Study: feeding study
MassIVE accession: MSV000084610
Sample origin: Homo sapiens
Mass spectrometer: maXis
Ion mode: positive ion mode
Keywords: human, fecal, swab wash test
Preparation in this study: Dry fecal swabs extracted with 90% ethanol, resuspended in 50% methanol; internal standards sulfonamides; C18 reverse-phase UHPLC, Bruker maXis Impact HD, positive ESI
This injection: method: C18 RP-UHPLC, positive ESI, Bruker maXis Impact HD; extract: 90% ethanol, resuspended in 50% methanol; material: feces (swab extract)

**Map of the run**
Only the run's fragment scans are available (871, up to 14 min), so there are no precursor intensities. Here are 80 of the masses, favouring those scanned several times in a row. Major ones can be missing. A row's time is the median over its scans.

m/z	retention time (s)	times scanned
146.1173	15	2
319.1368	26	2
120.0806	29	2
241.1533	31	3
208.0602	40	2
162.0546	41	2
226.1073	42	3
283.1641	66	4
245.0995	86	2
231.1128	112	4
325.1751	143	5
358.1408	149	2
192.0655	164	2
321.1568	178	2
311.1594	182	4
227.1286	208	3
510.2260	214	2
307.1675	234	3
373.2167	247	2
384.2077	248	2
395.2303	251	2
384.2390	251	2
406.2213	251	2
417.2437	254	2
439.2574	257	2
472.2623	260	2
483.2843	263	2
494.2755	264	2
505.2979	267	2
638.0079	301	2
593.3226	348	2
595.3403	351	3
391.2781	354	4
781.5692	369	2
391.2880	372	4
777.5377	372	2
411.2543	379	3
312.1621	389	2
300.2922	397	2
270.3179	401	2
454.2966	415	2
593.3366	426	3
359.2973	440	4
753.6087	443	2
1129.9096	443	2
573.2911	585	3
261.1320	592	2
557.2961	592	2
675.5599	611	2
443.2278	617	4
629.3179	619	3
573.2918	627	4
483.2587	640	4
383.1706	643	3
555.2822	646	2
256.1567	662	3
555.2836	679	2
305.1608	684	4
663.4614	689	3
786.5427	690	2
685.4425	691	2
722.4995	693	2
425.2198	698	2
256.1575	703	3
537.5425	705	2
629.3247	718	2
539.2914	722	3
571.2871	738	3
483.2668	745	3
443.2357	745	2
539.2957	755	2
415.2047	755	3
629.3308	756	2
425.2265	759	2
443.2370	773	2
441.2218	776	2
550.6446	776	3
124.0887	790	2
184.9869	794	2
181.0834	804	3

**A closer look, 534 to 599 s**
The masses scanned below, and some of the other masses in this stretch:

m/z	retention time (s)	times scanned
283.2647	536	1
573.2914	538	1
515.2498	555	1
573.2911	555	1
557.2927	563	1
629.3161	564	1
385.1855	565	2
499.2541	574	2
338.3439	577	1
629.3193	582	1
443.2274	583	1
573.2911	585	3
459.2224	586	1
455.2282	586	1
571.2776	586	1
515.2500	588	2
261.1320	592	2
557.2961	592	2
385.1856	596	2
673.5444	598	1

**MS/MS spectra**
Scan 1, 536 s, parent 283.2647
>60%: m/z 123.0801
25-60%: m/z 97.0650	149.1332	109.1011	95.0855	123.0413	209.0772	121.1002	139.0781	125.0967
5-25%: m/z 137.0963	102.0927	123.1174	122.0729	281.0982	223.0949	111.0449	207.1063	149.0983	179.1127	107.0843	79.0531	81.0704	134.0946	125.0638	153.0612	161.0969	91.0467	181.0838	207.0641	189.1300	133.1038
Tentative composition C18H35O2+.

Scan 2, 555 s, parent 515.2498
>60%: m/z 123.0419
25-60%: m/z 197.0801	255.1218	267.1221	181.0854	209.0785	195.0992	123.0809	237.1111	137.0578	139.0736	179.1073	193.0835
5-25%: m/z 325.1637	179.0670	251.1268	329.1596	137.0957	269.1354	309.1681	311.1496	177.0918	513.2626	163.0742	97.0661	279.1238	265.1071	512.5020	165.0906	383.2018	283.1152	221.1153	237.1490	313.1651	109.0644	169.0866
Tentative composition C21H35N6O9+. This spectrum alone may not be enough to confirm it.
Fragment ions:
  97.0661 C6H9O+
  123.0809 C8H11O+
  163.0742 C6H7N6+
  169.0866 C9H13O3+
  177.0918 C11H13O2+
  179.1073 C11H15O2+
  197.0801 C6H9N6O2+
  383.2018 C15H31N2O9+

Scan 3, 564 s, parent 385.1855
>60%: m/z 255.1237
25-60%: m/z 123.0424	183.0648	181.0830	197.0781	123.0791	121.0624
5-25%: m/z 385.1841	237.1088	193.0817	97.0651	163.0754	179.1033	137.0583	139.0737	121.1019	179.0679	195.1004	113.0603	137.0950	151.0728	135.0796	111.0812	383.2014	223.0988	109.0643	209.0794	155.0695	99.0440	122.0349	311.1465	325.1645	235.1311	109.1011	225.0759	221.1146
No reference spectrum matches. Formula: undetermined. Precursor loses C2H4O2 to 325.1645. Low-mass fragments fit 121.1019 C9H13+.

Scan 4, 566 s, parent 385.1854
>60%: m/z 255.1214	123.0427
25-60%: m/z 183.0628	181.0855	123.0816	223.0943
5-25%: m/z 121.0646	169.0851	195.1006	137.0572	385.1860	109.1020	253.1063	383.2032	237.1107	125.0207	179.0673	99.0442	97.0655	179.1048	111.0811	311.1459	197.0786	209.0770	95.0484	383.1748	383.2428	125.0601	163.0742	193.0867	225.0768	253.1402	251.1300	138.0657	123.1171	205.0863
Tentative composition C17H30NaO8+.
Fragment ions:
  97.0655 C6H9O+
  99.0442 C5H7O2+
  109.1020 C8H13+
  111.0811 C7H11O+
  123.0427 C5H8NaO2+
  123.0816 C8H11O+
  123.1171 C9H15+
  125.0207 C4H6NaO3+
  125.0601 C7H9O2+
  137.0572 C6H10NaO2+
  163.0742 C8H12NaO2+
  169.0851 C7H14NaO3+
  179.0673 C8H12NaO3+
  179.1048 C9H16NaO2+
  183.0628 C7H12NaO4+
  193.0867 C11H13O3+
  195.1006 C9H16NaO3+
  197.0786 C8H14NaO4+
  223.0943 C10H16NaO4+
  225.0768 C9H14NaO5+
  237.1107 C11H18NaO4+
  251.1300 C14H19O4+
  253.1063 C11H18NaO5+
  255.1214 C11H20NaO5+
  311.1459 C14H24NaO6+ (loss of C3H6O2)
  385.1860 C17H30NaO8+ (precursor)

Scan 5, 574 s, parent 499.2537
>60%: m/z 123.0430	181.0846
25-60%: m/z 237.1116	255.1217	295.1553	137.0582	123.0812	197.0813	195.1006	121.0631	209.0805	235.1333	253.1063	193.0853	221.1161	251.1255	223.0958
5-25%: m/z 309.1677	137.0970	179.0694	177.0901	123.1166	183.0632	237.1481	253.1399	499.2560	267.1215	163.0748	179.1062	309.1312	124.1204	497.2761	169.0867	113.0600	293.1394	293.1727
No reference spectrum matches. Formula candidates: C23H40NaO10+ 0.09.

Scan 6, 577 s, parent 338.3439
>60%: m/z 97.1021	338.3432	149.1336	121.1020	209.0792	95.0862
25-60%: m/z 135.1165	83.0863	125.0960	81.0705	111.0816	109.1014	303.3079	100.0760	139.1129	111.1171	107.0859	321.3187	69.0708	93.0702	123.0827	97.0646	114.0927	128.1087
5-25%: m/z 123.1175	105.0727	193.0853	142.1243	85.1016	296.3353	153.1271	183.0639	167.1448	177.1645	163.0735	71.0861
Likely formula C22H43NO ([M+H]+, ion C22H44NO+). Likely class: Fatty Acyls.
Fragment ions:
  69.0708 C5H9+
  71.0861 C5H11+
  81.0705 C6H9+
  83.0863 C6H11+
  85.1016 C6H13+
  93.0702 C7H9+
  95.0862 C7H11+
  97.0646 C6H9O+
  97.1021 C7H13+
  100.0760 C5H10NO+
  107.0859 C8H11+
  109.1014 C8H13+
  111.0816 C7H11O+
  111.1171 C8H15+
  114.0927 C6H12NO+
  121.1020 C9H13+
  123.1175 C9H15+
  125.0960 C8H13O+
  128.1087 C7H14NO+
  135.1165 C10H15+
  139.1129 C9H15O+
  142.1243 C8H16NO+
  149.1336 C11H17+
  153.1271 C10H17O+
  167.1448 C11H19O+
  177.1645 C13H21+
  296.3353 C20H42N+ (loss of C2H2O)
  303.3079 C22H39+ (loss of H2O + NH3)
  321.3187 C22H41O+ (loss of NH3)
  338.3432 C22H44NO+ (precursor)

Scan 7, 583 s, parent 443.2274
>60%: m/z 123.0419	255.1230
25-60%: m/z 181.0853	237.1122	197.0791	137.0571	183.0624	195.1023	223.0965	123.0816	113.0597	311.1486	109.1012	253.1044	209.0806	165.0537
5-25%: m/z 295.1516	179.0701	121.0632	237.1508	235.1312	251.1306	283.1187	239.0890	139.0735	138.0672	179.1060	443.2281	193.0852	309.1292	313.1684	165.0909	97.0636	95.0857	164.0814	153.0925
Tentative composition C20H36NaO9+. This scan alone may not settle the call.
Fragment ions:
  95.0857 C7H11+
  97.0636 C4H10NaO+
  109.1012 C8H13+
  113.0597 C6H9O2+
  121.0632 C6H10NaO+
  123.0419 C5H8NaO2+
  123.0816 C8H11O+
  137.0571 C6H10NaO2+
  139.0735 C6H12NaO2+
  153.0925 C9H13O2+
  165.0537 C7H10NaO3+
  179.1060 C9H16NaO2+
  181.0853 C8H14NaO3+
  183.0624 C7H12NaO4+
  193.0852 C9H14NaO3+
  195.1023 C11H15O3+
  197.0791 C8H14NaO4+
  235.1312 C12H20NaO3+
  237.1508 C14H21O3+
  253.1044 C11H18NaO5+
  283.1187 C12H20NaO6+
  295.1516 C14H24NaO5+
  311.1486 C14H24NaO6+
  313.1684 C16H25O6+
  443.2281 C20H36NaO9+ (precursor)

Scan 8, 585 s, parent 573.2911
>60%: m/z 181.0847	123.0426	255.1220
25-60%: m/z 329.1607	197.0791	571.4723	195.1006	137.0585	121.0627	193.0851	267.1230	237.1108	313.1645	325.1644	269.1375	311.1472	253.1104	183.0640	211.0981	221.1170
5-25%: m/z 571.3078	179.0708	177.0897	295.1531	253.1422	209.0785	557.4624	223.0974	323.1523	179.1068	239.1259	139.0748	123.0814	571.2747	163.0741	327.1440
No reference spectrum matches. Formula candidates: C26H46NaO12+ 0.09.

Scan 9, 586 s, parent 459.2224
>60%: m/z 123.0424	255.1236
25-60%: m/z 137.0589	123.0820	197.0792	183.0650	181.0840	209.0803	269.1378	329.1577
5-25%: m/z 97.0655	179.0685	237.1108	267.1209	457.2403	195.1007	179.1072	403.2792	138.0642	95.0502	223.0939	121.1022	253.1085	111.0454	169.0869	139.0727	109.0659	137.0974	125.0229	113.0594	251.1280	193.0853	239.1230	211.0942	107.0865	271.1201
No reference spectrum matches. Formula: undetermined. Low-mass fragments fit 121.1022 C9H13+, 107.0865 C8H11+.

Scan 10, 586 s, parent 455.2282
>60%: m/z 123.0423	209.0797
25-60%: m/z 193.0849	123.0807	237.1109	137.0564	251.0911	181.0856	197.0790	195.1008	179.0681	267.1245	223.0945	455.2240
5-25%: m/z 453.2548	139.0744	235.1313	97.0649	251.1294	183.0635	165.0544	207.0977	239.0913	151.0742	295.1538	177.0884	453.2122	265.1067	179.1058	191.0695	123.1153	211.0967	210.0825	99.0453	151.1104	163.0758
Likely formula C21H36O9 ([M+Na]+, ion C21H36NaO9+).
Fragment ions:
  97.0649 C6H9O+
  99.0453 C5H7O2+
  123.0423 C5H8NaO2+
  123.0807 C8H11O+
  139.0744 C6H12NaO2+
  151.0742 C7H12NaO2+
  151.1104 C8H16NaO+
  163.0758 C10H11O2+
  177.0884 C9H14NaO2+
  179.0681 C8H12NaO3+
  179.1058 C9H16NaO2+
  183.0635 C7H12NaO4+
  191.0695 C9H12NaO3+
  193.0849 C9H14NaO3+
  195.1008 C9H16NaO3+
  197.0790 C8H14NaO4+
  209.0797 C9H14NaO4+
  223.0945 C10H16NaO4+
  235.1313 C12H20NaO3+
  237.1109 C11H18NaO4+
  251.0911 C11H16NaO5+
  251.1294 C14H19O4+
  265.1067 C12H18NaO5+
  267.1245 C14H19O5+
  455.2240 C21H36NaO9+ (precursor)

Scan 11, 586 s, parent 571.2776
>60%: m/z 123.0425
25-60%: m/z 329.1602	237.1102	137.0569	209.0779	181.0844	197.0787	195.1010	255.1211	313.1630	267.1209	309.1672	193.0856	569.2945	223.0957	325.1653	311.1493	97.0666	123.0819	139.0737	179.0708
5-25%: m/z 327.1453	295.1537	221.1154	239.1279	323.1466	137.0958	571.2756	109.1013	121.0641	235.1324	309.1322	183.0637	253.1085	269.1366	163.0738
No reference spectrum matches. Formula candidates: C26H44NaO12+ 0.12. Low-mass fragments fit 97.0666 C6H9O+.

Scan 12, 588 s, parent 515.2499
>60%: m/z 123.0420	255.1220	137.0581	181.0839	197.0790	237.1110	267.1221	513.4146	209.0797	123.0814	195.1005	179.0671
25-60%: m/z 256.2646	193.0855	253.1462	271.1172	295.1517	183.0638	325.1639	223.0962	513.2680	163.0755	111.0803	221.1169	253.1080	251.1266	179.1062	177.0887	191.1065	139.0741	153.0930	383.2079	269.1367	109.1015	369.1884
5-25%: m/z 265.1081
Tentative composition C21H35N6O9+. This spectrum alone may not be enough to confirm it.
Fragment ions:
  109.1015 C8H13+
  111.0803 C7H11O+
  123.0814 C8H11O+
  153.0930 C9H13O2+
  163.0755 C10H11O2+

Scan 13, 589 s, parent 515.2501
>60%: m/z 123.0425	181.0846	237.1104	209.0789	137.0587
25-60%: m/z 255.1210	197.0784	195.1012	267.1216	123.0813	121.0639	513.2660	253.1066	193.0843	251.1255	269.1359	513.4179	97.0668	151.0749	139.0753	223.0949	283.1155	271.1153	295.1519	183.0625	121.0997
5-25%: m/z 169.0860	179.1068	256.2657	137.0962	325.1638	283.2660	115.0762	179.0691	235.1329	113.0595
Tentative composition C21H35N6O9+. This spectrum alone may not be enough to confirm it.
Fragment ions:
  97.0668 C6H9O+
  113.0595 C6H9O2+
  115.0762 C6H11O2+
  123.0813 C8H11O+
  137.0962 C9H13O+
  139.0753 C8H11O2+
  169.0860 C9H13O3+
  179.0691 C6H7N6O+
  179.1068 C11H15O2+

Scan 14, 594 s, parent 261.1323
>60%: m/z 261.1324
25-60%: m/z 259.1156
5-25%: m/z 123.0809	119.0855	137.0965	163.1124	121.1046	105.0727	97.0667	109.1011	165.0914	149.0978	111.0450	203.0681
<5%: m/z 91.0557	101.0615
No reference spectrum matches. Formula candidates: C16H21OS+ 0.59. If C16H21OS+: fragments: 163.1124 C11H15O+, 149.0978 C10H13O+, 137.0965 C9H13O+, 123.0809 C8H11O+, 119.0855 C9H11+, 109.1011 C8H13+, 105.0727 C5H13S+, 97.0667 C6H9O+, 91.0557 C7H7+.

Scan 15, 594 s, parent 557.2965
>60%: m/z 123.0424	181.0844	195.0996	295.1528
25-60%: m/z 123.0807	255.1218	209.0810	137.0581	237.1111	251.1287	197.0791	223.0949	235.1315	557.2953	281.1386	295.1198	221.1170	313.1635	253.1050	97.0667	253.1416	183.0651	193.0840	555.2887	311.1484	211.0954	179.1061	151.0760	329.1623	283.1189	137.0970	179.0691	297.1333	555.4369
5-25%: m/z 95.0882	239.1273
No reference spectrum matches. Formula candidates: C26H46NaO11+ 0.13. Low-mass fragments fit 97.0667 C6H9O+.

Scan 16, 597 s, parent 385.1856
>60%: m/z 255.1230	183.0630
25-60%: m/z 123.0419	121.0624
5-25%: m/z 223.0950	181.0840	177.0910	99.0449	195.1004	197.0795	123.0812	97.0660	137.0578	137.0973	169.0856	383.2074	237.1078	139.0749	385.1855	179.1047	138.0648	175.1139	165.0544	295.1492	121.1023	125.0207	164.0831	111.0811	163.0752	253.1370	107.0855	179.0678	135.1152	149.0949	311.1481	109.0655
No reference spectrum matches. Formula candidates: C17H30NaO8+ 0.09. Low-mass fragments fit 121.1023 C9H13+.

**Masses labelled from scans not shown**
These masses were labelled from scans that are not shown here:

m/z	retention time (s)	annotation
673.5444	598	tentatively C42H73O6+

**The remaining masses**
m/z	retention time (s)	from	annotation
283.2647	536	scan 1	tentatively C18H35O2+
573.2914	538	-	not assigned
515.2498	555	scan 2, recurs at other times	tentatively C21H35N6O9+ (perhaps background, or a peak's tail)
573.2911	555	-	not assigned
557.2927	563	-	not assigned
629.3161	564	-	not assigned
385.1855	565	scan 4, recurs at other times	tentatively C17H30NaO8+ (perhaps background, or a peak's tail)
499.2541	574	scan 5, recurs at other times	not assigned (perhaps background, or a peak's tail)
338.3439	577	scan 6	probably C22H43NO [M+H]+
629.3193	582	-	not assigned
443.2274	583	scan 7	tentatively C20H36NaO9+
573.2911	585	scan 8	not assigned
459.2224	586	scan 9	not assigned
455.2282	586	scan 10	probably C21H36O9 [M+Na]+
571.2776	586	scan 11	not assigned
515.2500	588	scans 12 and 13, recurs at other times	tentatively C21H35N6O9+ (perhaps background, or a peak's tail)
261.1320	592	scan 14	not assigned
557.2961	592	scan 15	not assigned
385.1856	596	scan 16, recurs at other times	not assigned (perhaps background, or a peak's tail)